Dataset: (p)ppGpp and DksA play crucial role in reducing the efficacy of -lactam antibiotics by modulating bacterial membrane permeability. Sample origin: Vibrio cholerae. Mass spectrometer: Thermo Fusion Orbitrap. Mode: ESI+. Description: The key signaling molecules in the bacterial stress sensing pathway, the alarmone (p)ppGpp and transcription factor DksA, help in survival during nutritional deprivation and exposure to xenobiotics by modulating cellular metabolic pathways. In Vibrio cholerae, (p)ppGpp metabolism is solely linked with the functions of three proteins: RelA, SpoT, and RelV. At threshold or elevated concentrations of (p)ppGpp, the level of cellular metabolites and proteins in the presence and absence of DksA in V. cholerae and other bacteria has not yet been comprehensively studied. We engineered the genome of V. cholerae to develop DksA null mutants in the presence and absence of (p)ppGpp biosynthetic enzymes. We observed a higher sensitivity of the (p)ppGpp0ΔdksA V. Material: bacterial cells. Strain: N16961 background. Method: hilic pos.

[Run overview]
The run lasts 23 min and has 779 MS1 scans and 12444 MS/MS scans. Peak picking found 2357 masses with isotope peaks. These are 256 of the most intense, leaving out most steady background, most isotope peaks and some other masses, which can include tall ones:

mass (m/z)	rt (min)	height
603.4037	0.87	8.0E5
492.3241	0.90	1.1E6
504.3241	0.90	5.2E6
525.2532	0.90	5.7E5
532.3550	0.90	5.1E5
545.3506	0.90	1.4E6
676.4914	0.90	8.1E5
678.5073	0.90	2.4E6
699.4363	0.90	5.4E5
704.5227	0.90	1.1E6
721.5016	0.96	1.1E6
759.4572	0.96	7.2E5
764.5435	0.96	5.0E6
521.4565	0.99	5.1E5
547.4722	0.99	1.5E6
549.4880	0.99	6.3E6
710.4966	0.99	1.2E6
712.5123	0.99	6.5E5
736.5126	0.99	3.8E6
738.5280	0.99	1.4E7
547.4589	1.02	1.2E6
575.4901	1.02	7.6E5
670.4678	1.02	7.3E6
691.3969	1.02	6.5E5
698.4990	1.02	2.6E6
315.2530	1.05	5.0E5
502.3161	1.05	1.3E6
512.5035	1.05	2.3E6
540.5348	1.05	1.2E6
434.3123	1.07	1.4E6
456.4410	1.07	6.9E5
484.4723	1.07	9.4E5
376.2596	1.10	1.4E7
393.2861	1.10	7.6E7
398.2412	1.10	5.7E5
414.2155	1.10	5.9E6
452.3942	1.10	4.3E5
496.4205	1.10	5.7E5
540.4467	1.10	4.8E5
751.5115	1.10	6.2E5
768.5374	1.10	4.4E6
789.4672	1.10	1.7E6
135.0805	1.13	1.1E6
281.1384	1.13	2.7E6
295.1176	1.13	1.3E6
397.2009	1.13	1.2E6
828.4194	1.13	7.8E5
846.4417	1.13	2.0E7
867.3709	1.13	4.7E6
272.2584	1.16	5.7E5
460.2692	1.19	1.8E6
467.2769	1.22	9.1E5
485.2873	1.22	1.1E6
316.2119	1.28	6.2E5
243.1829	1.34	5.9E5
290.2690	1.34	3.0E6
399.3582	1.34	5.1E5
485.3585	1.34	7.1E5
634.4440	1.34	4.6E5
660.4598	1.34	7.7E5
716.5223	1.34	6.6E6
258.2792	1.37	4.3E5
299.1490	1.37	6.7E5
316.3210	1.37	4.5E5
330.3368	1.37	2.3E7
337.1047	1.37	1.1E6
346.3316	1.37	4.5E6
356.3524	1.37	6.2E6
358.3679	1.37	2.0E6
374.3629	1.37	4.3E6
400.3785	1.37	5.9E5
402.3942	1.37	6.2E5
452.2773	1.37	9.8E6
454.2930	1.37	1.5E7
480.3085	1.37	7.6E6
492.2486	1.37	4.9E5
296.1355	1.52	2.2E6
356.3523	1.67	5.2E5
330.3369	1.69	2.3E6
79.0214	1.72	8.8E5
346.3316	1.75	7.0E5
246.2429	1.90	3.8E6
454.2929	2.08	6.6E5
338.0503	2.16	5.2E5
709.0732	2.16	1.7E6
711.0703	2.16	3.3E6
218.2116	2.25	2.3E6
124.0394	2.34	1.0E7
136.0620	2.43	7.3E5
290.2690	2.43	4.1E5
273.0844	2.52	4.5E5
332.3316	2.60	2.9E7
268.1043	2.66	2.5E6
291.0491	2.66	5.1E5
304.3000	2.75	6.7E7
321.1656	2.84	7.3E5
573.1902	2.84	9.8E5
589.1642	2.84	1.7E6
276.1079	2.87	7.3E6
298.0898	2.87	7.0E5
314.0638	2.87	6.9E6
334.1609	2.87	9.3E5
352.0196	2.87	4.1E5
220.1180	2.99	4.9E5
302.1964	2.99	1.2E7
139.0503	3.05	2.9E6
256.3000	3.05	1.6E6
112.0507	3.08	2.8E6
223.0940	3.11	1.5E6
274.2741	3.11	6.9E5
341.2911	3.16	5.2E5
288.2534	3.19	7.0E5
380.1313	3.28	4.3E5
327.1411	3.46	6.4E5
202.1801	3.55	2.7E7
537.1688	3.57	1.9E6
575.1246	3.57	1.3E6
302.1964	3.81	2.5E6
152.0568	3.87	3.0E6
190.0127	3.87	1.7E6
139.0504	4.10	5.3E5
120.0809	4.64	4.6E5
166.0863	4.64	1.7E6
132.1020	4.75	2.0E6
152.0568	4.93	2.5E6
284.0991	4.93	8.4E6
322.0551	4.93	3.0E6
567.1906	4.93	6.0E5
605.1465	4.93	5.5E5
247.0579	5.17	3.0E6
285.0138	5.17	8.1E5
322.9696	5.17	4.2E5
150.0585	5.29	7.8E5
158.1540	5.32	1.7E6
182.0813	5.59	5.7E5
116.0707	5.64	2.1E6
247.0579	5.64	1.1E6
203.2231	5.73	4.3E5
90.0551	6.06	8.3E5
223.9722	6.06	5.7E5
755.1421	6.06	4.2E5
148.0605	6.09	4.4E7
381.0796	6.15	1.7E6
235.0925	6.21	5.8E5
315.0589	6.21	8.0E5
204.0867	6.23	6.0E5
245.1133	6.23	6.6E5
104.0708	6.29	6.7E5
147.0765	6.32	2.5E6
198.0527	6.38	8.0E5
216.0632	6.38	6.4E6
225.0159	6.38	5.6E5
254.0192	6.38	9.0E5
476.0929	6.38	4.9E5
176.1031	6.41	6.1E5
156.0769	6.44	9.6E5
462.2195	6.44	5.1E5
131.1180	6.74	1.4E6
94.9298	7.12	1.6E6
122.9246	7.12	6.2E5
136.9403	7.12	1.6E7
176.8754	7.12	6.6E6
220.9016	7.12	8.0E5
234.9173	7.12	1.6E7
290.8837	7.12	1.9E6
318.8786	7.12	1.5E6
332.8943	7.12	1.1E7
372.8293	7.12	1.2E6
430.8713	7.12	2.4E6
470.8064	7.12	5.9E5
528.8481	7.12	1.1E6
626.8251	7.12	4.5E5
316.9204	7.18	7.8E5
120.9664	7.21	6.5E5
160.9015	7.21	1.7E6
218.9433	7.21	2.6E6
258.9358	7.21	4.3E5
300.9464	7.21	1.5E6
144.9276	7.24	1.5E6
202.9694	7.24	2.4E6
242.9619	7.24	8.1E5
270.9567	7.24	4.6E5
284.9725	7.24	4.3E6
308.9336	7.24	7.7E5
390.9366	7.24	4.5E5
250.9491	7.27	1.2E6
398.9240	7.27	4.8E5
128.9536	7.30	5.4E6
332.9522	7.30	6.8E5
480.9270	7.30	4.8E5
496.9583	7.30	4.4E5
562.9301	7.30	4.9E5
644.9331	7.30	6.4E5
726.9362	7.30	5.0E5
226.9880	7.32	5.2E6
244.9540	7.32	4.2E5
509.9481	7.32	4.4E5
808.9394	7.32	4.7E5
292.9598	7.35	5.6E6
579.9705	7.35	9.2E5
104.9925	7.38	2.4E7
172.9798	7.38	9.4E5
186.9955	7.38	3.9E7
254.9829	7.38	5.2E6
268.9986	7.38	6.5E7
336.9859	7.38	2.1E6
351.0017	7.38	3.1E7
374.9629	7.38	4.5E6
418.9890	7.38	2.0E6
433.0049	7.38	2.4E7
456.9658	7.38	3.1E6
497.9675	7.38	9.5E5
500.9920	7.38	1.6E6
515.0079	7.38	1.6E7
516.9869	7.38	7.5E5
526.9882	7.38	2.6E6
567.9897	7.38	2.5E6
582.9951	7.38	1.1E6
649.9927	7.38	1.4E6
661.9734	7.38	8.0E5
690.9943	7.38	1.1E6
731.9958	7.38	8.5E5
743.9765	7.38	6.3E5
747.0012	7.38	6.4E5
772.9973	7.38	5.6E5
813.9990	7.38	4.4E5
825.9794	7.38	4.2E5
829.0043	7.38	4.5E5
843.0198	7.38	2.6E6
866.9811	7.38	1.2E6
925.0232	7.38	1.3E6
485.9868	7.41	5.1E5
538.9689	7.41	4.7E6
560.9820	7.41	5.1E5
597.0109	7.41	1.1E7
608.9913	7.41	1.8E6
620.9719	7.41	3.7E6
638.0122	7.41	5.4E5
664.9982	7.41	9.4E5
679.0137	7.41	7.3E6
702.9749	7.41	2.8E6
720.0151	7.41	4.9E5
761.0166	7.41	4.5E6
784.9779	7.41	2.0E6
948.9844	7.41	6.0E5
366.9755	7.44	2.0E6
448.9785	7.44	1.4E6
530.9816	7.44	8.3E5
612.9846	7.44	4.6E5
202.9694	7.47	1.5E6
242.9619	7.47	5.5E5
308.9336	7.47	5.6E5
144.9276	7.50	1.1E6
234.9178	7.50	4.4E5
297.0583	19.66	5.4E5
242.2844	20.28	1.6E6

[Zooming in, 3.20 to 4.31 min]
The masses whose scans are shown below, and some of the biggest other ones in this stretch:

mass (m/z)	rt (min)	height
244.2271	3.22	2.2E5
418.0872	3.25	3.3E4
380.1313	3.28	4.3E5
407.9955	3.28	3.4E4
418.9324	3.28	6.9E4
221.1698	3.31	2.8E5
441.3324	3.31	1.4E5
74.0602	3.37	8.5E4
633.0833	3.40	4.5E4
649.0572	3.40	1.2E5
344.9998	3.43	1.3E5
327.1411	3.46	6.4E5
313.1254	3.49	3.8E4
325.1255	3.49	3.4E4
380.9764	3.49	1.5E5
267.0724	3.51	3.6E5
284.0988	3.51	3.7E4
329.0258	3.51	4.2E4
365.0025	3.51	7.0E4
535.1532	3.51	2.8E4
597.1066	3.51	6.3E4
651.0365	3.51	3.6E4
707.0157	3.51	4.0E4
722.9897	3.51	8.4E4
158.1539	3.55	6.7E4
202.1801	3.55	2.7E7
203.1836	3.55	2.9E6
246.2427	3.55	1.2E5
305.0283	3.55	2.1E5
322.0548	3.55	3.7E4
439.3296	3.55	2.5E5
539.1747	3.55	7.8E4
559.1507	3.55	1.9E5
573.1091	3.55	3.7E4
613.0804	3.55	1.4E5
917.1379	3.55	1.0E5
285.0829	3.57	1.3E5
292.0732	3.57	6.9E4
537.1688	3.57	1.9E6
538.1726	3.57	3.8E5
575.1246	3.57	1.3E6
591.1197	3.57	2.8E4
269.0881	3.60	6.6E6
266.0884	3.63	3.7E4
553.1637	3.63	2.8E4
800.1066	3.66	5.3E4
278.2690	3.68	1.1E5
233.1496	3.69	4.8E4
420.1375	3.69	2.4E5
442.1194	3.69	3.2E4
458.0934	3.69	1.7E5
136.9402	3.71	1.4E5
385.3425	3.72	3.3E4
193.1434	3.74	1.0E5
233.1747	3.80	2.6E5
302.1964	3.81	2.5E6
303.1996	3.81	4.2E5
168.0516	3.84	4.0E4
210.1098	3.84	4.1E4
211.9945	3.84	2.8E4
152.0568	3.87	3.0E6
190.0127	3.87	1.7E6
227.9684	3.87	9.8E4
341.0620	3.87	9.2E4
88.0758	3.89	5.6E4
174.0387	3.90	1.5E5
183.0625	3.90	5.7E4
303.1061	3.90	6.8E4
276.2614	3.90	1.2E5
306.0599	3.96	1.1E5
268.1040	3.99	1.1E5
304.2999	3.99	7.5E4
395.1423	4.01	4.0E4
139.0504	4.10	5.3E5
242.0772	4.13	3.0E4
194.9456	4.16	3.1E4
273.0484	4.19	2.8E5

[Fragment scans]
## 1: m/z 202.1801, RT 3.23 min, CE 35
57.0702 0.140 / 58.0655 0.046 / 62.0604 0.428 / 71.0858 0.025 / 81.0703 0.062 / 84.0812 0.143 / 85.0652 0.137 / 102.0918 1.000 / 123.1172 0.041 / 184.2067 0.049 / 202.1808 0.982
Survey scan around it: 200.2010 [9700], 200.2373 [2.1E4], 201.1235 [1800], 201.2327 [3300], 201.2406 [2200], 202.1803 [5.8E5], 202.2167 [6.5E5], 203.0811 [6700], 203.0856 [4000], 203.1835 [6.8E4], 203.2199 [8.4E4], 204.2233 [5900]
Putatively 4-Hydroxy-1-(2-hydroxyethyl)-2,2,6,6-tetramethylpiperidine (C11H23NO2, [M+H]+): CC1(C)CC(O)CC(C)(C)N1CCO.
Peak formulas, by exact mass:
  202.1808: precursor
  123.1172: C9H15+
  102.0918: C5H12NO+ (loss of C6H12O)
  85.0652: C5H9O+ (loss of C6H15NO)
  84.0812: C5H10N+ tetrahydropyridinium (piperidine type)
  81.0703: C6H9+
  62.0604: C2H8NO+ (loss of C9H16O)
  58.0655: C3H8N+ (loss of C8H16O2)
  57.0702: C4H9+ (loss of C7H15NO2)

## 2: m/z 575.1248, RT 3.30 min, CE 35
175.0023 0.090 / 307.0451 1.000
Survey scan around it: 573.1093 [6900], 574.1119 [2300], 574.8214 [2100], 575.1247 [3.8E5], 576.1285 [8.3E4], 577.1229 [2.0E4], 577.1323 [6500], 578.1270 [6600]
Tentative composition C20H24KN8O10+. This ion alone may not settle the call.
Peak formulas, by exact mass:
  175.0023: C5H4KN4O+

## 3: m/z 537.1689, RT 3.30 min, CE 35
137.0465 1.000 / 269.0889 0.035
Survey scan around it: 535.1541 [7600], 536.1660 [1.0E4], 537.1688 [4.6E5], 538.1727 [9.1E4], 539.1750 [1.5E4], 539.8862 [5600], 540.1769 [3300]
Appears at about the same time as scan 2, and the two masses fit one molecule, C20H24N8O10, as [M+K]+ there and [M+H]+ here. The ion is then C20H25N8O10+.
Peak formulas, by exact mass:
  137.0465: C5H5N4O+

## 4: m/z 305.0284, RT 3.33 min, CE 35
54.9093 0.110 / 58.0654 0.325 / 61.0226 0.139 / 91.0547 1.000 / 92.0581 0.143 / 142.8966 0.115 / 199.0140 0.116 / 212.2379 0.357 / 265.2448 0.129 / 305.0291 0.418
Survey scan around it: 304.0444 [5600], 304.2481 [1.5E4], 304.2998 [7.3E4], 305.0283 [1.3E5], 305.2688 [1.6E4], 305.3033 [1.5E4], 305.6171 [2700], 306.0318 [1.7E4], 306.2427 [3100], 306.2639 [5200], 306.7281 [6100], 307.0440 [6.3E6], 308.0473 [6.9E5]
Ion formula C10H10KN4O5+; adduct and structure open. This ion alone may not settle the call.

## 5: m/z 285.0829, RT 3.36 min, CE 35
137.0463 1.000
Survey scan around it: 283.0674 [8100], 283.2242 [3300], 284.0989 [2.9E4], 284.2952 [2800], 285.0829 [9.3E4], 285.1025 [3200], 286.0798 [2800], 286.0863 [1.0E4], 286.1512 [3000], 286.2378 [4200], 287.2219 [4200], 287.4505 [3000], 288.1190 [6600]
Ion formula C10H13N4O6+; adduct and structure open.
Peak formulas, by exact mass:
  137.0463: C5H5N4O+ (loss of C5H8O5)

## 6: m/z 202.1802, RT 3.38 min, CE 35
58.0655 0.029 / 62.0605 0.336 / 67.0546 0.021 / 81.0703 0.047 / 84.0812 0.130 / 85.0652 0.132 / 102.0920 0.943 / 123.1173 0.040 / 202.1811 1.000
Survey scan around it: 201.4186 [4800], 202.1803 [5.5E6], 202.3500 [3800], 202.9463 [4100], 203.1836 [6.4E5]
Neutral formula C11H23NO2 ([M+H]+); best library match 4-Hydroxy-1-(2-hydroxyethyl)-2,2,6,6-tetramethylpiperidine, SMILES CC1(C)CC(O)CC(C)(C)N1CCO.
Peak formulas, by exact mass:
  202.1811: precursor
  123.1173: C9H15+
  102.0920: C5H12NO+ (loss of C6H12O)
  85.0652: C5H9O+ (loss of C6H15NO)
  84.0812: C5H10N+ tetrahydropyridinium (piperidine type)
  81.0703: C6H9+
  67.0546: C5H7+
  62.0605: C2H8NO+ (loss of C9H16O)
  58.0655: C3H8N+ (loss of C8H16O2)

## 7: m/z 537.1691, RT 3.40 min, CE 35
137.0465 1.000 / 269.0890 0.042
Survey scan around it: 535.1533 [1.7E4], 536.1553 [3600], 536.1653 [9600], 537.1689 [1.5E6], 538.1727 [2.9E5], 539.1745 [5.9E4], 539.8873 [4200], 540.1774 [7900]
Appears at about the same time as scan 2, and together they fit one molecule, C20H24N8O10, as [M+K]+ there and [M+H]+ here. So this ion is probably C20H25N8O10+.
Peak formulas, by exact mass:
  269.0890: C10H13N4O5+
  137.0465: C5H5N4O+

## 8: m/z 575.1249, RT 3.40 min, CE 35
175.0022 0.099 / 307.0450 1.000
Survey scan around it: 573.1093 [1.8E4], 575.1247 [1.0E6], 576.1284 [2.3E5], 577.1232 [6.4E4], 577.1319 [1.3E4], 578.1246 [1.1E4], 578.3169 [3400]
Ion formula C20H24KN8O10+; adduct and structure open. This ion alone may not settle the call.
Peak formulas, by exact mass:
  175.0022: C5H4KN4O+

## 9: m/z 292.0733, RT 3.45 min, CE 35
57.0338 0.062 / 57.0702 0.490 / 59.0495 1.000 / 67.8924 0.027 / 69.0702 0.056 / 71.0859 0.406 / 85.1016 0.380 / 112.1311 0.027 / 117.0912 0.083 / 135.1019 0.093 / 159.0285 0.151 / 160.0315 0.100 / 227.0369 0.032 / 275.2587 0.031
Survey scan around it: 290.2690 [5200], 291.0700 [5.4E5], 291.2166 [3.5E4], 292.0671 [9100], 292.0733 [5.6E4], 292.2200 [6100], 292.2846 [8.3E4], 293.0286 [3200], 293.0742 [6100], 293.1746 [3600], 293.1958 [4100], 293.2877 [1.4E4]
Tentative composition C10H12N4NaO5+. What was isolated is the M+1 isotope of that ion. The spectrum may be mixed.

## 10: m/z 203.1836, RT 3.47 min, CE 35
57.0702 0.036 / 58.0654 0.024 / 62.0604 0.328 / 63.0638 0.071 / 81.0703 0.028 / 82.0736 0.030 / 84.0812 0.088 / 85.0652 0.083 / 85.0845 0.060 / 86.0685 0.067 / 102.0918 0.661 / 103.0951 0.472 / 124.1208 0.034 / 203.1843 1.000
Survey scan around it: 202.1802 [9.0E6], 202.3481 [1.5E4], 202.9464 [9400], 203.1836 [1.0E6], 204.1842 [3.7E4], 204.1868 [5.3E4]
Ion formula C11H24NO2+; adduct and structure open. Likely class: Piperidines. What was isolated is the M+1 isotope of that ion.

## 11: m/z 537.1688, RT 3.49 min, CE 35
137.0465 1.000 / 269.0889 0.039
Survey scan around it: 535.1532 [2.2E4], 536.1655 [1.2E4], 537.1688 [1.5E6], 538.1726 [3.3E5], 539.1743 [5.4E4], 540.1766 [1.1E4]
Appears at about the same time as scan 2, and together they fit one molecule, C20H24N8O10, as [M+K]+ there and [M+H]+ here. The ion is then C20H25N8O10+.
Peak formulas, by exact mass:
  137.0465: C5H5N4O+

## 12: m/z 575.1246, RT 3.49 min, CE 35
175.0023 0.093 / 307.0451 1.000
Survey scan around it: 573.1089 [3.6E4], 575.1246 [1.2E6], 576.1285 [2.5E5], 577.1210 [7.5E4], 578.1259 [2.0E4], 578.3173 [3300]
Ion formula C20H24KN8O10+; adduct and structure open. This ion alone may not settle the call.
Peak formulas, by exact mass:
  175.0023: C5H4KN4O+

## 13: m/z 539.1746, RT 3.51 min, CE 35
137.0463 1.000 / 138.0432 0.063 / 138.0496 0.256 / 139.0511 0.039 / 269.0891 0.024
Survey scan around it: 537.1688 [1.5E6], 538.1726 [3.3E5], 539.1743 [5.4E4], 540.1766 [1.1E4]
Tentative composition C20H25N8O10+. What was isolated is the M+2 isotope of that ion.

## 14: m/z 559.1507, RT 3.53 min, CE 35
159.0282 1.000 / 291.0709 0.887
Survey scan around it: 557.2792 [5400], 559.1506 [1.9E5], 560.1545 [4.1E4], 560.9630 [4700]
This mass peaks at the same time as that of scan 2, and the two masses fit one molecule, C20H24N8O10, as [M+K]+ there and [M+Na]+ here. So this ion is probably C20H24N8NaO10+.
Peak formulas, by exact mass:
  159.0282: C5H4N4NaO+

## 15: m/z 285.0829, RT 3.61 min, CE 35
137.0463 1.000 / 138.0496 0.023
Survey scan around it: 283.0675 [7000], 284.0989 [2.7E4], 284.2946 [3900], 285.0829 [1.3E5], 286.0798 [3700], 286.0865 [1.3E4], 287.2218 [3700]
Likely formula C10H12N4O6 ([M+H]+, ion C10H13N4O6+). Likely class: Purine nucleosides.
Candidates for C10H12N4O6 [M+H]+, with the chance of each:
  O=c1[nH]cnc2c1ncn2C1(O)OC(CO)C(O)C1O (0.25)
  O=c1[nH]cnc2c1ncn2C1OC(C(O)O)C(O)C1O (0.07)
  not listed (0.68)
Peak formulas, by exact mass:
  137.0463: C5H5N4O+ (loss of C5H8O5)

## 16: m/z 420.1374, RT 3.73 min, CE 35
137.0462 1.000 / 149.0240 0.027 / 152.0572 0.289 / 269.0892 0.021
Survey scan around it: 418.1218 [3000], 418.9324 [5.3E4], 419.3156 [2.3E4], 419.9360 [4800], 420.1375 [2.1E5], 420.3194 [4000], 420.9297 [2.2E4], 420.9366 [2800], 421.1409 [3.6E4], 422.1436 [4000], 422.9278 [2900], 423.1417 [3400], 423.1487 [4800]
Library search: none. No formula scored well.

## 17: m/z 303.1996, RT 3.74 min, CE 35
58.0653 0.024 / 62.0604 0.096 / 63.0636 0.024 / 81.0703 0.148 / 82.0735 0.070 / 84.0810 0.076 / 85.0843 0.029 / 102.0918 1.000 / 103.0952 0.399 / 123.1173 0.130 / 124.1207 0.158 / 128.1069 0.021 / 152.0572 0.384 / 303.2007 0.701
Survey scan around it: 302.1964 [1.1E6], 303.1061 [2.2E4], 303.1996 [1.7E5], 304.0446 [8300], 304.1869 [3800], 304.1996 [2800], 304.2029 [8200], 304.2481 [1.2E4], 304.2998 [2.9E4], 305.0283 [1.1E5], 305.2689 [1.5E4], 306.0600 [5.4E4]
Tentatively CC1(C)CC(OC(=O)CCC(=O)O)CC(C)(C)N1CCO (C15H27NO5, [M+H]+). What was isolated is the M+1 isotope of that ion.

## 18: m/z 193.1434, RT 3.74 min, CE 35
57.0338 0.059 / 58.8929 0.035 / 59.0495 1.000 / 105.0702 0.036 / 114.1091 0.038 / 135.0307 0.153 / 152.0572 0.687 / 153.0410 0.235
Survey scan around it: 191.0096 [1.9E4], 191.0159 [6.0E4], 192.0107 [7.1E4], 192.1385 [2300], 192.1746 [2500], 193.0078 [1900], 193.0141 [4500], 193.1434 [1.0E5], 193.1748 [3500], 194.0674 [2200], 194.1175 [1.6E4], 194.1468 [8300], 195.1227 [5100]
Likely formula C9H20O4 ([M+H]+, ion C9H21O4+). Much of the strong signal is not assigned to this ion.

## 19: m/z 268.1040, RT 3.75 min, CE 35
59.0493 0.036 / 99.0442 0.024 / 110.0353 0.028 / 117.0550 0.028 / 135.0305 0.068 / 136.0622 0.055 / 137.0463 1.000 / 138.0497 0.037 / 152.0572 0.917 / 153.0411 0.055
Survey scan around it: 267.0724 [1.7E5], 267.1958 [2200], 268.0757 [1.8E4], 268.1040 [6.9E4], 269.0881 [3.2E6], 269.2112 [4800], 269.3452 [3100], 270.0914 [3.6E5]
Likely formula C10H13N5O4 ([M+H]+, ion C10H14N5O4+).
Candidates for C10H13N5O4 [M+H]+, with the chance of each:
  2'-Deoxyguanosine, N=c1nc(O)c2ncn(C3CC(O)C(CO)O3)c2[nH]1 (0.14)
  not listed (0.86)
Peak formulas, by exact mass:
  153.0411: C5H5N4O2+ (loss of C5H9NO2)
  152.0572: C5H6N5O+ (loss of C5H8O3)
  137.0463: C5H5N4O+ (loss of C5H9NO3)
  136.0622: C5H6N5+ (loss of C5H8O4)
  135.0305: C5H3N4O+ (loss of C5H11NO3)

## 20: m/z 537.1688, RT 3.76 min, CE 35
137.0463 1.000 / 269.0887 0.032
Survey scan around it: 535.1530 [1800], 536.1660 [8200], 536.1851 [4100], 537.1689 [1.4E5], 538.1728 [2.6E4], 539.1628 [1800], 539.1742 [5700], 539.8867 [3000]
This mass peaks at the same time as that of scan 2, and together they fit one molecule, C20H24N8O10, as [M+K]+ there and [M+H]+ here. The ion is then C20H25N8O10+.
Peak formulas, by exact mass:
  137.0463: C5H5N4O+

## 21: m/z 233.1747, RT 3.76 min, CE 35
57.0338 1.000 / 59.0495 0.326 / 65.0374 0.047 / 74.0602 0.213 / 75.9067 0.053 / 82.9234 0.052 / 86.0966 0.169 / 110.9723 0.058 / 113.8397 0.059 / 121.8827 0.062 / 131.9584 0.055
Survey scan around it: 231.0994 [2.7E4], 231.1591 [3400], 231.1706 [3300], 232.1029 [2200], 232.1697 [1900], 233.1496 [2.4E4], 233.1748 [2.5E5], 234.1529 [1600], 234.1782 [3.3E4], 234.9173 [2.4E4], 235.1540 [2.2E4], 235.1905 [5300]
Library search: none. No formula scored well.

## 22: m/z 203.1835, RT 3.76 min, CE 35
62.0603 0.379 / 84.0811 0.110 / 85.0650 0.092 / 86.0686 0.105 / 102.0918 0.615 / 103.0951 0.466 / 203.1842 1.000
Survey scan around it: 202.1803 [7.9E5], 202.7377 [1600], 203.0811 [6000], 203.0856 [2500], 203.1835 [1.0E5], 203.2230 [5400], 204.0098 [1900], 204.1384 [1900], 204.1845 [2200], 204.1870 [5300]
Ion formula C11H24NO2+; adduct and structure open. Likely class: Piperidines. What was isolated is the M+1 isotope of that ion.

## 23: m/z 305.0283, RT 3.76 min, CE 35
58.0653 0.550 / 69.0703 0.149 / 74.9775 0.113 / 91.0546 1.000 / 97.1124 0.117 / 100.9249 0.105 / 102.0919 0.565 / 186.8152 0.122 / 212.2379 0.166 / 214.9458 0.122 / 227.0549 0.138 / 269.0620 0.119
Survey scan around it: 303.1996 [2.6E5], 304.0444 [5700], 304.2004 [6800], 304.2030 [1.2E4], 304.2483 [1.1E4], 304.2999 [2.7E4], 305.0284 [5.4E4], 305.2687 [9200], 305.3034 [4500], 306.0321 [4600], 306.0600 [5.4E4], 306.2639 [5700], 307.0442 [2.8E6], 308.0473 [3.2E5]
Tentative composition C10H10KN4O5+. This ion alone may not settle the call.

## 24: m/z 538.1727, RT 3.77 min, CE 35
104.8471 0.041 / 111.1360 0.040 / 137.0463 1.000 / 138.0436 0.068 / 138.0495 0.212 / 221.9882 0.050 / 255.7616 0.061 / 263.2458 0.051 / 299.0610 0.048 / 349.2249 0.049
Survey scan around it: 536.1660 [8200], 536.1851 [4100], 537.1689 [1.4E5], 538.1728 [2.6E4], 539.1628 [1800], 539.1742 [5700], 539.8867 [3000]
Ion formula C20H25N8O10+; adduct and structure open. What was isolated is the M+1 isotope of that ion.

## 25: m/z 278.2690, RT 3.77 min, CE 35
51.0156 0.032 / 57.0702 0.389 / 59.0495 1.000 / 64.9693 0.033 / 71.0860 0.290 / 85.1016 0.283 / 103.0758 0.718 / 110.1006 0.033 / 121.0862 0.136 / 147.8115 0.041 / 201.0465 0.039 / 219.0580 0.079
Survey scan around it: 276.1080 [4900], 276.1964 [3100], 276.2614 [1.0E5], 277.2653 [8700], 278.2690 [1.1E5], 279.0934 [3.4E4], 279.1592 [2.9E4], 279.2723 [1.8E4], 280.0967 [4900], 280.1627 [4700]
Tentatively 1-[2-(2-methoxyethoxy)ethoxy]decane, CCCCCCCCCCOCCOCCOC or a related isomer (C15H32O3, [M+NH4]+). Likely class: Organooxygen compounds.
Peak formulas, by exact mass:
  121.0862: C5H13O3+ (loss of C10H23N)
  103.0758: C5H11O2+
  85.1016: C6H13+
  71.0860: C5H11+
  59.0495: C3H7O+
  57.0702: C4H9+

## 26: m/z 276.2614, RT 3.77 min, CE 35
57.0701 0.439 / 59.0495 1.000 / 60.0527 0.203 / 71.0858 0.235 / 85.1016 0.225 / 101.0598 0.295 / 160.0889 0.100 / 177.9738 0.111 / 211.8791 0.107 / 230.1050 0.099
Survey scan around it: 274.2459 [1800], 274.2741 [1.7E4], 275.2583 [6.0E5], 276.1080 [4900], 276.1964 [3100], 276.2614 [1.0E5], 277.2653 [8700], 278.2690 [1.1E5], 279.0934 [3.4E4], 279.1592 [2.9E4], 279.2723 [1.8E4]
Likely formula C16H34O3 ([M+H]+, ion C16H35O3+). What was isolated is the M+1 isotope of that ion.

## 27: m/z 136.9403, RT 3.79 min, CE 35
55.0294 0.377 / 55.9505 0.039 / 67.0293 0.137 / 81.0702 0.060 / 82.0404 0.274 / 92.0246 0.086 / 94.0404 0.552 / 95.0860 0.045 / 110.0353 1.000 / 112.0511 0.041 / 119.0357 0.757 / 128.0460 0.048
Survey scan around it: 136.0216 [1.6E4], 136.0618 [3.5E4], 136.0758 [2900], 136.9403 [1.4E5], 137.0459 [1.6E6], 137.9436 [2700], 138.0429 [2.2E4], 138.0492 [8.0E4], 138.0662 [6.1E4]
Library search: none. No formula scored well. The spectrum may be mixed.

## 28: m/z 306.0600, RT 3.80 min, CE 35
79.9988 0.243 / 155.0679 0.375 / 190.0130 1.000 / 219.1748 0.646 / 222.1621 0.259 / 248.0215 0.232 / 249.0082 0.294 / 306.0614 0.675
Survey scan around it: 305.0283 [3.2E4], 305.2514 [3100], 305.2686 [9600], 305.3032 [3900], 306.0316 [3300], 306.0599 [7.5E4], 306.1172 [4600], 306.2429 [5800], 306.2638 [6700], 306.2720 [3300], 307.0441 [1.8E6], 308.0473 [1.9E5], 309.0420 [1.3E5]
Elutes with scan 19, and the two masses fit one molecule, C10H13N5O4, as [M+H]+ there and [M+K]+ here. So this ion is probably C10H13KN5O4+.

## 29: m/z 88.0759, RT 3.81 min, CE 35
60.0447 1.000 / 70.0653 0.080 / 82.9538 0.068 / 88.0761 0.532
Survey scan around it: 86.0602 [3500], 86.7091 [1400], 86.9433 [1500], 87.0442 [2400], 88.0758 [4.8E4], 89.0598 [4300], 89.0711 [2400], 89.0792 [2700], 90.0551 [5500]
Likely formula C4H9NO ([M+H]+, ion C4H10NO+).
Peak formulas, by exact mass:
  88.0761: precursor
  70.0653: C4H8N+ (loss of H2O)
  60.0447: C2H6NO+ (loss of C2H4)

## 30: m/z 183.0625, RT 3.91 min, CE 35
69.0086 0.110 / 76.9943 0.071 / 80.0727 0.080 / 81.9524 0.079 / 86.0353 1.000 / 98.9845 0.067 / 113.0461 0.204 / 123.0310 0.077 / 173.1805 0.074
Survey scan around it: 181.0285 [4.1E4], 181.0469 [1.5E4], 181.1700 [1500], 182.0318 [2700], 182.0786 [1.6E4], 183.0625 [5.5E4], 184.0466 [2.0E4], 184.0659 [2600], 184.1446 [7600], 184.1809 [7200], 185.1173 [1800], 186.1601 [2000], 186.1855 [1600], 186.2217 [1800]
Likely formula C5H6N6O2 ([M+H]+, ion C5H7N6O2+).
Peak formulas, by exact mass:
  123.0310: C4H3N4O+ (loss of CH4N2O)
  69.0086: C2HN2O+ (loss of C3H6N4O)

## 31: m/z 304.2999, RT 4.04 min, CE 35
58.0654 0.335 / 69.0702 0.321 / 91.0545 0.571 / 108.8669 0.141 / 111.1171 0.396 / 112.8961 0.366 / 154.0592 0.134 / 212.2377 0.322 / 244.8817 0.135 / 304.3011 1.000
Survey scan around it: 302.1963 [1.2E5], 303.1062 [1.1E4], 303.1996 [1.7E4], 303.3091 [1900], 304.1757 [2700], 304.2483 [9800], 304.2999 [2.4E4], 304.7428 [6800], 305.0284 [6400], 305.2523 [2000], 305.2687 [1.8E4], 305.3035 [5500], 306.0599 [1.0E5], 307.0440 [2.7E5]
[M]+ of C21H38N; probably Benzododecinium, CCCCCCCCCCCC[N+](C)(C)Cc1ccccc1 or a near isomer. Likely class: Benzene and substituted derivatives. The spectrum may be mixed.
Peak formulas, by exact mass:
  304.3011: precursor
  212.2377: C14H30N+ (loss of C7H8)
  111.1171: C8H15+ (loss of C13H23N)
  91.0545: C7H7+
  69.0702: C5H9+
  58.0654: C3H8N+

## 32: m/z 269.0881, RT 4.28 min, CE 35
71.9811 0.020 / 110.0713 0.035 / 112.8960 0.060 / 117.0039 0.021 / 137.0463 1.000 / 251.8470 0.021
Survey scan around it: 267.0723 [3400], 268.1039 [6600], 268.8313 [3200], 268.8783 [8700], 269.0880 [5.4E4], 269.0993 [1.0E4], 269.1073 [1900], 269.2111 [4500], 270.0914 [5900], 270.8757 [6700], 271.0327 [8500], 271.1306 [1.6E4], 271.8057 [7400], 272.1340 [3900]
Tentatively Inosine, O=c1nc[nH]c2c1ncn2C1OC(CO)C(O)C1O (C10H12N4O5, [M+H]+). Likely class: Purine nucleosides.
Candidates for C10H12N4O5 [M+H]+, with the chance of each:
  Inosine, O=c1nc[nH]c2c1ncn2C1OC(CO)C(O)C1O (0.60)
  Allopurinol riboside, OCC1OC(n2ncc3c(O)ncnc32)C(O)C1O (0.08)
  not listed (0.32)
Peak formulas, by exact mass:
  137.0463: C5H5N4O+ (loss of C5H8O4)

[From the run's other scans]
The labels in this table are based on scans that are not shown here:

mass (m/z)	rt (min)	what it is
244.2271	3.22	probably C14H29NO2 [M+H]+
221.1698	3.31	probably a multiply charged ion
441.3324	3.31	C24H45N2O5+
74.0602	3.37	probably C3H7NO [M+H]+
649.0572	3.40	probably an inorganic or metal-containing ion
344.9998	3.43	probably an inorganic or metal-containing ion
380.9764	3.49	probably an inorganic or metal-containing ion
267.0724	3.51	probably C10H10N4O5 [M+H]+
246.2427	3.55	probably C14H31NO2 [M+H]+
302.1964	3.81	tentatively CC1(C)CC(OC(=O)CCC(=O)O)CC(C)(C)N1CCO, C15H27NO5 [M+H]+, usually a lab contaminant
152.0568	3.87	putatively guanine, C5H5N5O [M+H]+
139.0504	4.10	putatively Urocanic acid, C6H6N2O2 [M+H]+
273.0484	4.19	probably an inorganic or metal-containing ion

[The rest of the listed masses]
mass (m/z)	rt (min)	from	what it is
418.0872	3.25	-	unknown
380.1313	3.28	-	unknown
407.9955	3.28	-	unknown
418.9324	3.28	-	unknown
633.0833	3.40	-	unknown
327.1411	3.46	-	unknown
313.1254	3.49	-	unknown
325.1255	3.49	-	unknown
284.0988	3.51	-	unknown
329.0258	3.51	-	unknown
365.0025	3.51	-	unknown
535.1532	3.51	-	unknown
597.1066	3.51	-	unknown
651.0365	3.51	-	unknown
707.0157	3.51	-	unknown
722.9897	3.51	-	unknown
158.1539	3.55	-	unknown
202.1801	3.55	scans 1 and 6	putatively 4-Hydroxy-1-(2-hydroxyethyl)-2,2,6,6-tetramethylpiperidine, C11H23NO2 [M+H]+, usually a lab contaminant
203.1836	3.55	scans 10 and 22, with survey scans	probably an isotope peak of 202.1801
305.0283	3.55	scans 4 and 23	probably C10H10KN4O5+
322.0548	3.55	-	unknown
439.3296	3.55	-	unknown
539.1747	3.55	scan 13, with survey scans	probably an isotope peak of 537.1688
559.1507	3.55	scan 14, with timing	probably [2M+Na]+ of the molecule that gives 269.0881 (tentatively Inosine)
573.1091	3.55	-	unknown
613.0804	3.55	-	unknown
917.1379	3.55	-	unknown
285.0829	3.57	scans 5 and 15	probably C10H12N4O6 [M+H]+
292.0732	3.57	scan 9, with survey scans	probably an isotope peak of 291.0699
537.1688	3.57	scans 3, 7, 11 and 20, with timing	probably [2M+H]+ of the molecule that gives 269.0881 (tentatively Inosine)
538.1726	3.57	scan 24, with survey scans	probably an isotope peak of 537.1688
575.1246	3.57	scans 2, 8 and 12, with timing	probably [2M+K]+ of the molecule that gives 269.0881 (tentatively Inosine)
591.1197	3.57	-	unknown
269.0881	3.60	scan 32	tentatively Inosine, C10H12N4O5 [M+H]+
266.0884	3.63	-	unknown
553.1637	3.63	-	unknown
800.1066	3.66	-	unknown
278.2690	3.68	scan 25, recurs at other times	tentatively 1-[2-(2-methoxyethoxy)ethoxy]decane or an isomer, C15H32O3 [M+NH4]+, usually a lab contaminant (perhaps background, or a peak's tail)
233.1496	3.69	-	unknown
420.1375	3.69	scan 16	unknown
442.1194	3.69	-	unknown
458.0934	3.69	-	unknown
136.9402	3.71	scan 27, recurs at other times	unknown (perhaps background, or a peak's tail)
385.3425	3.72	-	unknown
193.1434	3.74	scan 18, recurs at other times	probably C9H20O4 [M+H]+ (the spectrum may be mixed) (perhaps background, or a peak's tail)
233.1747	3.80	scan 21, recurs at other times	unknown (perhaps background, or a peak's tail)
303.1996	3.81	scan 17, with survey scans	probably an isotope peak of 302.1964
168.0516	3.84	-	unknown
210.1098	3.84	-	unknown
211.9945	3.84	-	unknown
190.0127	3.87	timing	probably [M+K]+ of the molecule that gives 152.0568 (putatively guanine)
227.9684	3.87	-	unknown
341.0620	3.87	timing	probably [2M+K]+ of the molecule that gives 152.0568 (putatively guanine)
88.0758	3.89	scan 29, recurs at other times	probably C4H9NO [M+H]+ (perhaps background, or a peak's tail)
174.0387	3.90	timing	probably [M+Na]+ of the molecule that gives 152.0568 (putatively guanine)
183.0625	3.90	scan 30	probably C5H6N6O2 [M+H]+
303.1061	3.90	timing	probably [2M+H]+ of the molecule that gives 152.0568 (putatively guanine)
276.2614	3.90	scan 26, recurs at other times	perhaps an isotope peak of C16H35O3+ (perhaps background, or a peak's tail)
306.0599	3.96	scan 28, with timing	probably [M+K]+ of the molecule that gives 268.1040 (C10H13N5O4)
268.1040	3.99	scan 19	probably C10H13N5O4 [M+H]+
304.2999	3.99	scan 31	likely Benzododecinium or an isomer, C21H38N [M]+ (the spectrum may be mixed), usually a lab contaminant
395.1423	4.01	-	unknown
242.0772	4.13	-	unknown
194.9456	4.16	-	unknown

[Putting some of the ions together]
- At 3.60 min, 4 masses probably come from one molecule, tentatively Inosine (C10H12N4O5): 269.0881 [M+H]+, 537.1688 [2M+H]+, 559.1507 [2M+Na]+ and 575.1246 [2M+K]+.
- At 3.87 min, 5 masses probably come from one molecule, putatively guanine (C5H5N5O): 152.0568 [M+H]+, 174.0387 [M+Na]+, 190.0127 [M+K]+, 303.1061 [2M+H]+ and 341.0620 [2M+K]+.
- At 3.99 min, 2 masses probably come from one molecule, C10H13N5O4: 268.1040 [M+H]+ and 306.0599 [M+K]+.